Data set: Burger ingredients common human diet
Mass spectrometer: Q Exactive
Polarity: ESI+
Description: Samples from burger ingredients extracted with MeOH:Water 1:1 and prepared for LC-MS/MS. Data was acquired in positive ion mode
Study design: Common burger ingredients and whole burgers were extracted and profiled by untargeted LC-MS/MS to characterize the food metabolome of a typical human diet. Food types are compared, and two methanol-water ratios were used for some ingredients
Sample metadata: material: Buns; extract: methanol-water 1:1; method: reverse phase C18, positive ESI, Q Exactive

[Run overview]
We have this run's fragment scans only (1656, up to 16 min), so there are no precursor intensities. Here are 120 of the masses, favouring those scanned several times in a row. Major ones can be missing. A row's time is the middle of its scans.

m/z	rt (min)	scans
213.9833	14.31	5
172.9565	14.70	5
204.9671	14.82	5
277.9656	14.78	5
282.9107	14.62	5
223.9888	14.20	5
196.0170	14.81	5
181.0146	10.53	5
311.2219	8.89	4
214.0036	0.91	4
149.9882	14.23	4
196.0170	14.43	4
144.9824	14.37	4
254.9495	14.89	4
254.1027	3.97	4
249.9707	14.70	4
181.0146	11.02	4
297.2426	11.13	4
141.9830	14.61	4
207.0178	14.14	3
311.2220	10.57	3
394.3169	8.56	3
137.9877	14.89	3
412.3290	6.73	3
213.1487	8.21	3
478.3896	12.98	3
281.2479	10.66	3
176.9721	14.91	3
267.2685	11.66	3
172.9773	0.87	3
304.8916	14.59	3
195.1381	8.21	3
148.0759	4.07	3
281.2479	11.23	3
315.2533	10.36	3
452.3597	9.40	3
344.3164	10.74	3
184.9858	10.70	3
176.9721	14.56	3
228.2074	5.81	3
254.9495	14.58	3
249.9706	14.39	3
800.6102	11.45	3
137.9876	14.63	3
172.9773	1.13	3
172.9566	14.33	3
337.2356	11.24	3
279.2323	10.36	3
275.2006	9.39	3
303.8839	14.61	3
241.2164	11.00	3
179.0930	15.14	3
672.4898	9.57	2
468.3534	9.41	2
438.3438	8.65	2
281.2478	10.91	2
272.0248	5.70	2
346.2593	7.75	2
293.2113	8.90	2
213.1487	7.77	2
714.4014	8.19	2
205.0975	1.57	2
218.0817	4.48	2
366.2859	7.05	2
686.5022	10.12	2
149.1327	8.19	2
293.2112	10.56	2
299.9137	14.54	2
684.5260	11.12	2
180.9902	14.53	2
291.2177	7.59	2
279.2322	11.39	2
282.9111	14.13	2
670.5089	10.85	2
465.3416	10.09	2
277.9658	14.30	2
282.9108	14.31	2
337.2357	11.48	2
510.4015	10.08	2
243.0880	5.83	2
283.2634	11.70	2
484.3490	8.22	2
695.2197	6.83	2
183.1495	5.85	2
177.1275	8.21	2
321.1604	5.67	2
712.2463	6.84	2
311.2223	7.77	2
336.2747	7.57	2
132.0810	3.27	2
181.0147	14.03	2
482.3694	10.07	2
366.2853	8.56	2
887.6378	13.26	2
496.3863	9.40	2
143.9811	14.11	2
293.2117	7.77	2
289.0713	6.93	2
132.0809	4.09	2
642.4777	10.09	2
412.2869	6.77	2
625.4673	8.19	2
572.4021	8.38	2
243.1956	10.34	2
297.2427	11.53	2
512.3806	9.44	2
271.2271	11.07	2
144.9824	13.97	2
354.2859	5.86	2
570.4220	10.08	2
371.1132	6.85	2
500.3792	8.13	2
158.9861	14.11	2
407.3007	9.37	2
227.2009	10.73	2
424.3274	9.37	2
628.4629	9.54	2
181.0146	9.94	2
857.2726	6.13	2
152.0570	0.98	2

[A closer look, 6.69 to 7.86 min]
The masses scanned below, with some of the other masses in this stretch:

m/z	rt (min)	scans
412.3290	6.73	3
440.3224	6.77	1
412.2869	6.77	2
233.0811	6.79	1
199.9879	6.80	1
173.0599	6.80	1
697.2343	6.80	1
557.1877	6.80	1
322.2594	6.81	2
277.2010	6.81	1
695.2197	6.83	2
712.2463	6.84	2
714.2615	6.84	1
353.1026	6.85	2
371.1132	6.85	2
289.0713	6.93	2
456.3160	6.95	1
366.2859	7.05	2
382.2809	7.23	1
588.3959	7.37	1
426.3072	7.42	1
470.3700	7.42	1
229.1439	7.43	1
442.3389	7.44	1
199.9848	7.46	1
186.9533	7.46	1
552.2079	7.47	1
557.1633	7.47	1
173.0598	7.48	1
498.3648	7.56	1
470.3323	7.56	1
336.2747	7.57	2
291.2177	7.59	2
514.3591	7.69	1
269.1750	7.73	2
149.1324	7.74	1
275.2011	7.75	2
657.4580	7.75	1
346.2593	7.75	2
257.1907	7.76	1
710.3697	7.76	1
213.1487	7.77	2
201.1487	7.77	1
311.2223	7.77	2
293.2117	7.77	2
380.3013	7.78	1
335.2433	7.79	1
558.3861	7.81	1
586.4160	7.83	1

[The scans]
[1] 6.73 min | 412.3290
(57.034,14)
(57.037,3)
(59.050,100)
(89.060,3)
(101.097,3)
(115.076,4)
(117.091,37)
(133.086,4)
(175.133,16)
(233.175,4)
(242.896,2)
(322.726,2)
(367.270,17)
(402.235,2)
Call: C20H46NO7+; most likely C20H42O7 as [M+NH4]+. No structure assigned.
Assigned peaks: 57.034 C3H5O+ | 59.050 C3H7O+ | 117.091 C6H13O2+ | 175.133 C9H19O3+ | 367.270 C18H39O7+
Ranked candidates for C20H42O7 [M+NH4]+: CCOC(C)COC(C)COC(C)COC(C)COC(C)COC(C)CO 0.24 | CCOCC(C)OCC(C)OCC(C)OCC(C)OCC(C)OCC(C)O 0.20 | none of these 0.56

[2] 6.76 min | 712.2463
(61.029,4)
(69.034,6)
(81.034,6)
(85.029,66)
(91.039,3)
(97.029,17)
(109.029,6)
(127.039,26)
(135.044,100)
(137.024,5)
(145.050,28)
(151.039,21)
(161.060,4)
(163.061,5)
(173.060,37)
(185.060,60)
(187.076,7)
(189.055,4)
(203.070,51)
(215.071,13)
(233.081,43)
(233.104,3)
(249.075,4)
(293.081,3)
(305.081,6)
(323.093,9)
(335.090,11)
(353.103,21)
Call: C32H42NO17+; most likely C32H38O17 as [M+NH4]+. No structure assigned.
Assigned peaks: 61.029 C2H5O2+ | 69.034 C4H5O+ | 81.034 C5H5O+ | 85.029 C4H5O2+ | 97.029 C5H5O2+ | 109.029 C6H5O2+ | 127.039 C6H7O3+ | 135.044 C8H7O2+ | 137.024 C7H5O3+ | 145.050 C6H9O4+ | 151.039 C8H7O3+ | 163.061 C6H11O5+ | 173.060 C11H9O2+ | 185.060 C12H9O2+ | 187.076 C12H11O2+ | 203.070 C12H11O3+ | 215.071 C13H11O3+ | 233.081 C13H13O4+ | 305.081 C19H13O4+ | 323.093 C19H15O5+ | 353.103 C20H17O6+
Ranked candidates for C32H38O17 [M+NH4]+: Sesaminol glucosyl-(1->2)-glucoside, OCC1OC(OC2C(Oc3cc4c(cc3C3OCC5C(c6ccc7c(c6)OCO7)OCC35)OCO4)OC(CO)C(O)C2O)C(O)C(O)C1O 0.15 | OCC1OC(OC2C(CO)OC(Oc3cc4c(cc3C3OCC5C(c6ccc7c(c6)OCO7)OCC35)OCO4)C(O)C2O)C(O)C(O)C1O 0.14 | OCC1OC(OC2C(O)C(CO)OC(Oc3cc4c(cc3C3OCC5C(c6ccc7c(c6)OCO7)OCC35)OCO4)C2O)C(O)C(O)C1O 0.11 | Neocuscutoside C, OCC1OC(OCC2OC(Oc3cc4c(cc3C3OCC5C(c6ccc7c(c6)OCO7)OCC35)OCO4)C(O)C(O)C2O)C(O)C(O)C1O 0.05 | none of these 0.55

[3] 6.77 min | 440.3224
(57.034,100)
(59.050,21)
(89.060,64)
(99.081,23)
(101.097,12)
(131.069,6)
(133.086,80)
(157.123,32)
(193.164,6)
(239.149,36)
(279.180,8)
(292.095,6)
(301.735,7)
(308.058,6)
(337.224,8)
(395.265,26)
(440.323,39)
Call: Ion formula probably C21H46NO8+. This spectrum alone may not be enough to confirm it.
Assigned peaks: 57.034 C3H5O+ | 59.050 C3H7O+ | 89.060 C4H9O2+ | 99.081 C6H11O+ | 101.097 C6H13O+ | 133.086 C6H13O3+ | 157.123 C9H17O2+ | 239.149 C10H23O6+ | 279.180 C13H27O6+ | 395.265 C19H39O8+ | 440.323 C21H46NO8+ precursor

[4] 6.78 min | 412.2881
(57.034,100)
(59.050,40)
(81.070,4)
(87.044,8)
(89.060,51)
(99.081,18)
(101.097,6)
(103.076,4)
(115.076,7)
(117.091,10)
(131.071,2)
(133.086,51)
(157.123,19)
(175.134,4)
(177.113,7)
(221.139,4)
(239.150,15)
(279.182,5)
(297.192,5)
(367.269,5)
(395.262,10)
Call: Low-mass fragments fit 157.123 C9H17O2+, 133.086 C6H13O3+, 117.091 C6H13O2+, 115.076 C6H11O2+, 101.097 C6H13O+, 99.081 C6H11O+, 89.060 C4H9O2+, 87.044 C4H7O2+, 59.050 C3H7O+, 57.034 C3H5O+.

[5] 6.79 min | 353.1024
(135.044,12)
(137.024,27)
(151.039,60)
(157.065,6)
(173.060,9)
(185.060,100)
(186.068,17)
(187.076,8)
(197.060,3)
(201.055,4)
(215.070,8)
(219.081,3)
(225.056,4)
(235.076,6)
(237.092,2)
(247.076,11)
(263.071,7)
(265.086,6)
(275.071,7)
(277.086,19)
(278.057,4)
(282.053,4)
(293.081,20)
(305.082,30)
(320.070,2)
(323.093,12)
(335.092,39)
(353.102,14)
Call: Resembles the [M+H-H2O]+ spectrum of Sesamin (c1cc2c(cc1C1OCC3C(c4ccc5c(c4)OCO5)OCC13)OCO2, m/z 337.1071); the precursor differs by +O. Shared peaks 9, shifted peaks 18. Ion formula C20H17O6+. The formula is firmer than the structure.
Assigned peaks: 135.044 C8H7O2+ | 151.039 C8H7O3+ | 157.065 C11H9O+ | 173.060 C11H9O2+ | 185.060 C12H9O2+ | 187.076 C12H11O2+ | 197.060 C13H9O2+ | 201.055 C12H9O3+ | 215.070 C13H11O3+ | 219.081 C16H11O+ | 225.056 C14H9O3+ | 235.076 C16H11O2+ | 247.076 C17H11O2+ | 263.071 C17H11O3+ | 265.086 C17H13O3+ | 275.071 C18H11O3+ | 277.086 C18H13O3+ | 293.081 C18H13O4+ | 305.082 C19H13O4+ | 323.093 C19H15O5+ | 335.092 C20H15O5+ | 353.102 C20H17O6+ precursor

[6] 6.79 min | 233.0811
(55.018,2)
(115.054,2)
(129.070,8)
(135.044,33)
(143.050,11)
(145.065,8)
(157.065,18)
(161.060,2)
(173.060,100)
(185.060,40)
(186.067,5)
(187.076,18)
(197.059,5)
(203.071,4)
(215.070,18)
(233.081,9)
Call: Ion formula C13H13O4+; adduct and structure open.
Assigned peaks: 129.070 C10H9+ | 135.044 C8H7O2+ | 143.050 C10H7O+ | 145.065 C10H9O+ | 157.065 C11H9O+ | 173.060 C11H9O2+ | 185.060 C12H9O2+ | 187.076 C12H11O2+ | 197.059 C13H9O2+ | 203.071 C12H11O3+ | 215.070 C13H11O3+ | 233.081 C13H13O4+ precursor

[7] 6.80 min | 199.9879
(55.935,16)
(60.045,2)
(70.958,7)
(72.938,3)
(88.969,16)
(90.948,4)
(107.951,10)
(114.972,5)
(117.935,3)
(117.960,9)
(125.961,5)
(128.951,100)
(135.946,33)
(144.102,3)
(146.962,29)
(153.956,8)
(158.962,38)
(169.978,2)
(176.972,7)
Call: Reads as inorganic or metal-containing ion.

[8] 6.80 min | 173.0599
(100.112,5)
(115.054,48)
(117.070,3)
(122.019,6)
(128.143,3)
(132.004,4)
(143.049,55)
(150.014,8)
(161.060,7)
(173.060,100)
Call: Ion formula C11H9O2+; adduct and structure open.
Assigned peaks: 115.054 C9H7+ | 117.070 C9H9+ | 143.049 C10H7O+ | 173.060 C11H9O2+ precursor

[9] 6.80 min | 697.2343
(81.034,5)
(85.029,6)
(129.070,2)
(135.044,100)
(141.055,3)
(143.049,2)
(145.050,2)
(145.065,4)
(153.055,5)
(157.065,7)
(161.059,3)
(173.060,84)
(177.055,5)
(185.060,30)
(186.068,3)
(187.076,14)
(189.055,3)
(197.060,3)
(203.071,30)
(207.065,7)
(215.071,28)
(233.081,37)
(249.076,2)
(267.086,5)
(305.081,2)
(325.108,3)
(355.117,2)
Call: Ion formula C32H41O17+; adduct and structure open.
Assigned peaks: 81.034 C5H5O+ | 85.029 C4H5O2+ | 135.044 C8H7O2+ | 145.065 C10H9O+ | 153.055 C8H9O3+ | 157.065 C11H9O+ | 173.060 C11H9O2+ | 177.055 C10H9O3+ | 185.060 C12H9O2+ | 187.076 C12H11O2+ | 203.071 C12H11O3+ | 207.065 C11H11O4+ | 215.071 C13H11O3+ | 233.081 C13H13O4+ | 267.086 C13H15O6+

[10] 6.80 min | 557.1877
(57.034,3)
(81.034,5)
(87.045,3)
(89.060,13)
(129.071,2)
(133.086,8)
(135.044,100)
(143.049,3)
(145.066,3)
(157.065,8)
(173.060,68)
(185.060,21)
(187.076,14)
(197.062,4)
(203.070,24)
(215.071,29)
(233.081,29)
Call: Ion formula probably C25H33O14+.
Assigned peaks: 81.034 C5H5O+ | 89.060 C4H9O2+ | 133.086 C6H13O3+ | 135.044 C8H7O2+ | 157.065 C11H9O+ | 173.060 C11H9O2+ | 185.060 C12H9O2+ | 187.076 C12H11O2+ | 203.070 C12H11O3+ | 215.071 C13H11O3+ | 233.081 C13H13O4+

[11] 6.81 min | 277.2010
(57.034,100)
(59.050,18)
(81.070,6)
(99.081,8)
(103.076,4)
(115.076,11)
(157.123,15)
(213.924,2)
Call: Ion formula probably C14H29O5+.
Assigned peaks: 57.034 C3H5O+ | 59.050 C3H7O+ | 81.070 C6H9+ | 99.081 C6H11O+ | 115.076 C6H11O2+ | 157.123 C9H17O2+

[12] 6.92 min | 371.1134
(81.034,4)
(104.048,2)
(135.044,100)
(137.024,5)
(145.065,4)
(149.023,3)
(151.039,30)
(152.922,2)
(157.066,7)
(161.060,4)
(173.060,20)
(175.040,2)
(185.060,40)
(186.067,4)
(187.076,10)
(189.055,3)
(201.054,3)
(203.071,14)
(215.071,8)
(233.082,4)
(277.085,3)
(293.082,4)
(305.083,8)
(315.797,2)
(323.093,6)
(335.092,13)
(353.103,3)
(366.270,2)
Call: Tentatively Oc1c(C2OCC3C(c4ccc5c(c4)OCO5)OCC23)ccc2c1OCO2 or a related isomer (C20H18O7, [M+H]+).
Assigned peaks: 135.044 C8H7O2+ | 137.024 C7H5O3+ | 151.039 C8H7O3+ | 157.066 C11H9O+ | 161.060 C10H9O2+ | 173.060 C11H9O2+ | 185.060 C12H9O2+ | 187.076 C12H11O2+ | 203.071 C12H11O3+ | 215.071 C13H11O3+ | 293.082 C18H13O4+ | 323.093 C19H15O5+ | 335.092 C20H15O5+

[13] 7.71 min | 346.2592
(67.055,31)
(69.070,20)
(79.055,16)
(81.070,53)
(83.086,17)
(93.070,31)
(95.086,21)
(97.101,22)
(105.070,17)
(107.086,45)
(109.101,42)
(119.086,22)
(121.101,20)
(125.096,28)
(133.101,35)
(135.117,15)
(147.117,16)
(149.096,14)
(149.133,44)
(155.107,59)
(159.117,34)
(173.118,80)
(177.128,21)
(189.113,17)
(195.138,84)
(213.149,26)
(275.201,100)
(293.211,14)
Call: C18H36NO5+; most likely C18H32O5 as [M+NH4]+. No structure assigned.
Assigned peaks: 67.055 C5H7+ | 69.070 C5H9+ | 79.055 C6H7+ | 81.070 C6H9+ | 83.086 C6H11+ | 93.070 C7H9+ | 95.086 C7H11+ | 97.101 C7H13+ | 105.070 C8H9+ | 107.086 C8H11+ | 109.101 C8H13+ | 119.086 C9H11+ | 121.101 C9H13+ | 125.096 C8H13O+ | 133.101 C10H13+ | 135.117 C10H15+ | 147.117 C11H15+ | 149.096 C10H13O+ | 149.133 C11H17+ | 155.107 C9H15O2+ | 159.117 C12H15+ | 173.118 C9H17O3+ | 177.128 C12H17O+ | 189.113 C9H17O4+ | 213.149 C12H21O3+ | 275.201 C18H27O2+ | 293.211 C18H29O3+

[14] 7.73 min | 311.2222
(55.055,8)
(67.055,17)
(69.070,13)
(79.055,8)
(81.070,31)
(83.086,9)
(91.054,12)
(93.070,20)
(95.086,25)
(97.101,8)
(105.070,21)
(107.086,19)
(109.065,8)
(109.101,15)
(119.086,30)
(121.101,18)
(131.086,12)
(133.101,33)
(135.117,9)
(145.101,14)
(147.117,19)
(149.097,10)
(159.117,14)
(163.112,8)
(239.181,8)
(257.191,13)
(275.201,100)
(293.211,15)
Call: Comes out with scan 13, and together they fit one molecule, C18H32O5, as [M+NH4]+ there and [M+H-H2O]+ here. The ion is then C18H31O4+.
Assigned peaks: 55.055 C4H7+ | 67.055 C5H7+ | 69.070 C5H9+ | 79.055 C6H7+ | 81.070 C6H9+ | 83.086 C6H11+ | 91.054 C7H7+ | 93.070 C7H9+ | 95.086 C7H11+ | 97.101 C7H13+ | 105.070 C8H9+ | 107.086 C8H11+ | 109.065 C7H9O+ | 109.101 C8H13+ | 119.086 C9H11+ | 121.101 C9H13+ | 131.086 C10H11+ | 133.101 C10H13+ | 135.117 C10H15+ | 145.101 C11H13+ | 147.117 C11H15+ | 149.097 C10H13O+ | 159.117 C12H15+ | 163.112 C11H15O+ | 239.181 C18H23+ | 257.191 C18H25O+ | 275.201 C18H27O2+ | 293.211 C18H29O3+

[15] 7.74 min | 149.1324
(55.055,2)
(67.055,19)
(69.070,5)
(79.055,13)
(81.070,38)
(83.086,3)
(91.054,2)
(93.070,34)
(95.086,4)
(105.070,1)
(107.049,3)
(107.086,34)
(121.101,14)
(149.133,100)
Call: Ion formula C11H17+; adduct and structure open.
Assigned peaks: 55.055 C4H7+ | 67.055 C5H7+ | 69.070 C5H9+ | 79.055 C6H7+ | 81.070 C6H9+ | 83.086 C6H11+ | 91.054 C7H7+ | 93.070 C7H9+ | 95.086 C7H11+ | 107.086 C8H11+ | 121.101 C9H13+ | 149.133 C11H17+ precursor

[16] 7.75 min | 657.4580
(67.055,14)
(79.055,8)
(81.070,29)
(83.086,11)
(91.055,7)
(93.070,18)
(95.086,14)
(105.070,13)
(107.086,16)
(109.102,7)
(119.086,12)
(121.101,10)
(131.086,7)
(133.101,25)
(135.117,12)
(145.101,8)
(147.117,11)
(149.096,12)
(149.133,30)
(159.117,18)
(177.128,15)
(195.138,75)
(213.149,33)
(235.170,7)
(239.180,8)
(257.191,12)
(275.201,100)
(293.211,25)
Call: Comes out with scan 13, and together they fit one molecule, C18H32O5, as [M+NH4]+ there and [2M+H]+ here. The ion is then C36H65O10+.
Assigned peaks: 67.055 C5H7+ | 79.055 C6H7+ | 81.070 C6H9+ | 83.086 C6H11+ | 91.055 C7H7+ | 93.070 C7H9+ | 95.086 C7H11+ | 105.070 C8H9+ | 107.086 C8H11+ | 109.102 C8H13+ | 119.086 C9H11+ | 121.101 C9H13+ | 131.086 C10H11+ | 133.101 C10H13+ | 135.117 C10H15+ | 145.101 C11H13+ | 147.117 C11H15+ | 149.096 C10H13O+ | 149.133 C11H17+ | 159.117 C12H15+ | 177.128 C12H17O+ | 195.138 C12H19O2+ | 213.149 C12H21O3+ | 235.170 C15H23O2+ | 239.180 C18H23+ | 257.191 C18H25O+ | 275.201 C18H27O2+ | 293.211 C18H29O3+

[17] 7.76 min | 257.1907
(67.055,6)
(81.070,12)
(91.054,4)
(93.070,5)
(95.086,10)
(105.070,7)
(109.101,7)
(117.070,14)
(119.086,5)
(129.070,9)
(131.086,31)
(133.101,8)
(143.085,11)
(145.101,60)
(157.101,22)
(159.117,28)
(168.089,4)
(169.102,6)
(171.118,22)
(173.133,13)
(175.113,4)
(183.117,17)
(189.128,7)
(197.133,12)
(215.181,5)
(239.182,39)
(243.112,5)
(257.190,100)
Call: Ion formula C18H25O+; adduct and structure open.
Assigned peaks: 67.055 C5H7+ | 81.070 C6H9+ | 91.054 C7H7+ | 93.070 C7H9+ | 95.086 C7H11+ | 105.070 C8H9+ | 109.101 C8H13+ | 117.070 C9H9+ | 119.086 C9H11+ | 129.070 C10H9+ | 131.086 C10H11+ | 133.101 C10H13+ | 143.085 C11H11+ | 145.101 C11H13+ | 157.101 C12H13+ | 159.117 C12H15+ | 169.102 C13H13+ | 171.118 C13H15+ | 173.133 C13H17+ | 175.113 C12H15O+ | 183.117 C14H15+ | 189.128 C13H17O+ | 197.133 C15H17+ | 257.190 C18H25O+ precursor

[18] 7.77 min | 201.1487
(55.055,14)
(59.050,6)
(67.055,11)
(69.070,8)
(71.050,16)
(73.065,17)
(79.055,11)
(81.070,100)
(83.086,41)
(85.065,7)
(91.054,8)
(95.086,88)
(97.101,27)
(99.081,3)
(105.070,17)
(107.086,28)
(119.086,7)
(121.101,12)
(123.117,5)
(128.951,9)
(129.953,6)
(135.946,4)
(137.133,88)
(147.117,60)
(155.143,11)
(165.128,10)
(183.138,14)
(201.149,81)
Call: Level 3: related to the [M+H-H2O]+ ion of Brassylic acid, O=C(O)CCCCCCCCCCCC(=O)O, with -C2H2 (-26.0157 Da). (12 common, 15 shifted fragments) Ion formula C11H21O3+. The link is tentative.
Assigned peaks: 55.055 C4H7+ | 59.050 C3H7O+ | 67.055 C5H7+ | 69.070 C5H9+ | 71.050 C4H7O+ | 73.065 C4H9O+ | 79.055 C6H7+ | 81.070 C6H9+ | 83.086 C6H11+ | 85.065 C5H9O+ | 91.054 C7H7+ | 95.086 C7H11+ | 97.101 C7H13+ | 99.081 C6H11O+ | 105.070 C8H9+ | 107.086 C8H11+ | 119.086 C9H11+ | 121.101 C9H13+ | 123.117 C9H15+ | 137.133 C10H17+ | 147.117 C11H15+ | 155.143 C10H19O+ | 165.128 C11H17O+ | 183.138 C11H19O2+ | 201.149 C11H21O3+ precursor

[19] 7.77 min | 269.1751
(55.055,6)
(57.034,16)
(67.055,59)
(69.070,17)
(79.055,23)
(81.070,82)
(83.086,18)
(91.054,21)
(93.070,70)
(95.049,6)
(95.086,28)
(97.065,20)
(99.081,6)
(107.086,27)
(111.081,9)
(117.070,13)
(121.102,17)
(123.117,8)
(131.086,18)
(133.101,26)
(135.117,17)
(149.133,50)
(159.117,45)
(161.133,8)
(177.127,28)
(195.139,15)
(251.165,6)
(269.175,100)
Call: Ion formula C15H25O4+; adduct and structure open.
Assigned peaks: 55.055 C4H7+ | 57.034 C3H5O+ | 67.055 C5H7+ | 69.070 C5H9+ | 79.055 C6H7+ | 81.070 C6H9+ | 83.086 C6H11+ | 91.054 C7H7+ | 93.070 C7H9+ | 95.049 C6H7O+ | 95.086 C7H11+ | 97.065 C6H9O+ | 99.081 C6H11O+ | 107.086 C8H11+ | 111.081 C7H11O+ | 117.070 C9H9+ | 121.102 C9H13+ | 123.117 C9H15+ | 131.086 C10H11+ | 133.101 C10H13+ | 135.117 C10H15+ | 149.133 C11H17+ | 159.117 C12H15+ | 161.133 C12H17+ | 177.127 C12H17O+ | 195.139 C12H19O2+ | 251.165 C15H23O3+ | 269.175 C15H25O4+ precursor

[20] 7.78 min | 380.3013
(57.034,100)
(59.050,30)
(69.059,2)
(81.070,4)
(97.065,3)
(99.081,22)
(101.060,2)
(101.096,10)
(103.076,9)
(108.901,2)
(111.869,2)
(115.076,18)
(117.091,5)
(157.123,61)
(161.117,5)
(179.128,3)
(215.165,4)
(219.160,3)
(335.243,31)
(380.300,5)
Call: Ion formula probably C19H42NO6+.
Assigned peaks: 57.034 C3H5O+ | 59.050 C3H7O+ | 99.081 C6H11O+ | 101.096 C6H13O+ | 103.076 C5H11O2+ | 115.076 C6H11O2+ | 117.091 C6H13O2+ | 157.123 C9H17O2+ | 161.117 C8H17O3+ | 335.243 C17H35O6+ | 380.300 C19H42NO6+ precursor

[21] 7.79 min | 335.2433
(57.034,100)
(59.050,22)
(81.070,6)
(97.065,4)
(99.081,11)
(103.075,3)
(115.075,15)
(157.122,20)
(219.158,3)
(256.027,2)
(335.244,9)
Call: Formula only (level 4): ion C17H35O6+; adduct uncertain.
Assigned peaks: 57.034 C3H5O+ | 59.050 C3H7O+ | 81.070 C6H9+ | 99.081 C6H11O+ | 115.075 C6H11O2+ | 157.122 C9H17O2+ | 335.244 C17H35O6+ precursor

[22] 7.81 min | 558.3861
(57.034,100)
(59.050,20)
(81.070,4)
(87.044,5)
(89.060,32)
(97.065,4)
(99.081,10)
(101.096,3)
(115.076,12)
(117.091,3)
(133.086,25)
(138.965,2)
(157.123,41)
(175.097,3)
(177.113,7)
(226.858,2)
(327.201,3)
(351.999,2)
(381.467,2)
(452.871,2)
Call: C26H56NO11+; most likely C26H52O11 as [M+NH4]+. No structure assigned.
Assigned peaks: 57.034 C3H5O+ | 59.050 C3H7O+ | 81.070 C6H9+ | 87.044 C4H7O2+ | 89.060 C4H9O2+ | 97.065 C6H9O+ | 99.081 C6H11O+ | 115.076 C6H11O2+ | 133.086 C6H13O3+ | 157.123 C9H17O2+ | 177.113 C8H17O4+
Ranked candidates for C26H52O11 [M+NH4]+: C=CCOCC(C)OCC(C)OCC(C)OCCOCCOCCOCCOCCOCCOCCO (in silico) 0.18 | none of these 0.82

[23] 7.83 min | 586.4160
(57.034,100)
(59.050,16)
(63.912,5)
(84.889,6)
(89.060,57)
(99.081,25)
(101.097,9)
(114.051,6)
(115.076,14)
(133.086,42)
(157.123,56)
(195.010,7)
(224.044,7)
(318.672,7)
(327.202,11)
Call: C28H60NO11+; most likely C28H56O11 as [M+NH4]+. No structure assigned. Class: Organooxygen compounds.
Assigned peaks: 57.034 C3H5O+ | 59.050 C3H7O+ | 89.060 C4H9O2+ | 99.081 C6H11O+ | 101.097 C6H13O+ | 115.076 C6H11O2+ | 133.086 C6H13O3+ | 157.123 C9H17O2+ | 327.202 C14H31O8+
Ranked candidates for C28H56O11 [M+NH4]+: C=CCOCC(C)OCC(C)OCC(C)OCC(C)OCC(C)OCCOCCOCCOCCOCCO (in silico) 0.16 | none of these 0.84

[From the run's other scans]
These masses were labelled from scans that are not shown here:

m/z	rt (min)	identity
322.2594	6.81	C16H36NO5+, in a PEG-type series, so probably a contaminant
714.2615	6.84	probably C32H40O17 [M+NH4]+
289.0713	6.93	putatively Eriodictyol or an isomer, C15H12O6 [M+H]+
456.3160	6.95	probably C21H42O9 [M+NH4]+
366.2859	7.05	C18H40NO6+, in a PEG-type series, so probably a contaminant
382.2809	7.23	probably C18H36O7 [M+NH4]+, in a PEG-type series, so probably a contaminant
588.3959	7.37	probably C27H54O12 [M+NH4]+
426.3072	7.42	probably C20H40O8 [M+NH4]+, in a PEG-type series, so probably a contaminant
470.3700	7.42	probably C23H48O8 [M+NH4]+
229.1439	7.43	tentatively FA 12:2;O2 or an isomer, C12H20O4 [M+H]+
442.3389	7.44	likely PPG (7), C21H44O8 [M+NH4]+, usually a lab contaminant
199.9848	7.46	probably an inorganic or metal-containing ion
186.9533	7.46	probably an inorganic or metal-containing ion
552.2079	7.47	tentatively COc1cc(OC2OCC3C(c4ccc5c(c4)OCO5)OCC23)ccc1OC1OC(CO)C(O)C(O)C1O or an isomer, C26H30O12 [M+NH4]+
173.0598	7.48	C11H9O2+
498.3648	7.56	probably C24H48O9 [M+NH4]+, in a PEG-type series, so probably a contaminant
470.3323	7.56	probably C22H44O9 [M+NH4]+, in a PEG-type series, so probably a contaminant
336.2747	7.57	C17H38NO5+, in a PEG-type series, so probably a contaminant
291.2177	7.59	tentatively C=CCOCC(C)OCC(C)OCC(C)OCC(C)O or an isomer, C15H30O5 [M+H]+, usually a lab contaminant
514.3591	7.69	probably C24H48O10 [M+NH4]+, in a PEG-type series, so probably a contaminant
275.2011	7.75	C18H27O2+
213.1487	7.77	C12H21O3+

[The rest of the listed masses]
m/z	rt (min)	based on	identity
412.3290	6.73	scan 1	probably C20H42O7 [M+NH4]+
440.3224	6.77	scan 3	tentatively C21H46NO8+
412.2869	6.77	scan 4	unlabelled
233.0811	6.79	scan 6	C13H13O4+
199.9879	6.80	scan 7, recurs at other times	probably an inorganic or metal-containing ion (perhaps background, or a peak's tail)
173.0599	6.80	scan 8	C11H9O2+
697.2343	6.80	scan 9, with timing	probably [M+H]+ of the molecule that gives 714.2615 (C32H40O17)
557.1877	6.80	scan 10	tentatively C25H33O14+
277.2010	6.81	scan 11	tentatively C14H29O5+, in a PEG-type series, so probably a contaminant
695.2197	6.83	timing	probably [M+H]+ of the molecule that gives 712.2463 (C32H38O17)
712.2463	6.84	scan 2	probably C32H38O17 [M+NH4]+
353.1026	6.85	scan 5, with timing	probably [M+H-H2O]+ of the molecule that gives 371.1132 (C20H18O7)
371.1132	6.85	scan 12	tentatively Oc1c(C2OCC3C(c4ccc5c(c4)OCO5)OCC23)ccc2c1OCO2 or an isomer, C20H18O7 [M+H]+
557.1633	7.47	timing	probably [M+Na]+ of the molecule that gives 552.2079 (C26H30O12)
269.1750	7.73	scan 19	C15H25O4+
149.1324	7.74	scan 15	C11H17+
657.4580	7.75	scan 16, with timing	probably [2M+H]+ of the molecule that gives 346.2593 (C18H32O5)
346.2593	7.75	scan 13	probably C18H32O5 [M+NH4]+
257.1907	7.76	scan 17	C18H25O+
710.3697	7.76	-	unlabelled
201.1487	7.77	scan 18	C11H21O3+
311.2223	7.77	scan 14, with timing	probably [M+H-H2O]+ of the molecule that gives 346.2593 (C18H32O5)
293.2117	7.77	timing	probably [M+H-2H2O]+ of the molecule that gives 346.2593 (C18H32O5)
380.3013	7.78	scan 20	tentatively C19H42NO6+, in a PEG-type series, so probably a contaminant
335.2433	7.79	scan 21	C17H35O6+
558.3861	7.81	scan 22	probably C26H52O11 [M+NH4]+, in a PEG-type series, so probably a contaminant
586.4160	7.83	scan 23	probably C28H56O11 [M+NH4]+, in a PEG-type series, so probably a contaminant

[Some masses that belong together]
- At 6.84 min, 2 masses probably come from one molecule, C32H38O17: 712.2463 [M+NH4]+ and 695.2197 [M+H]+.
- At 6.84 min, 2 masses probably come from one molecule, C32H40O17: 714.2615 [M+NH4]+ and 697.2343 [M+H]+.
- At 6.85 min, 2 masses probably come from one molecule, tentatively Oc1c(C2OCC3C(c4ccc5c(c4)OCO5)OCC23)ccc2c1OCO2 or an isomer (C20H18O7): 371.1132 [M+H]+ and 353.1026 [M+H-H2O]+.
- At 7.47 min, 2 masses probably come from one molecule, tentatively COc1cc(OC2OCC3C(c4ccc5c(c4)OCO5)OCC23)ccc1OC1OC(CO)C(O)C(O)C1O or an isomer (C26H30O12): 552.2079 [M+NH4]+ and 557.1633 [M+Na]+.
- At 7.75 min, 4 masses probably come from one molecule, C18H32O5: 346.2593 [M+NH4]+, 311.2223 [M+H-H2O]+, 293.2117 [M+H-2H2O]+ and 657.4580 [2M+H]+.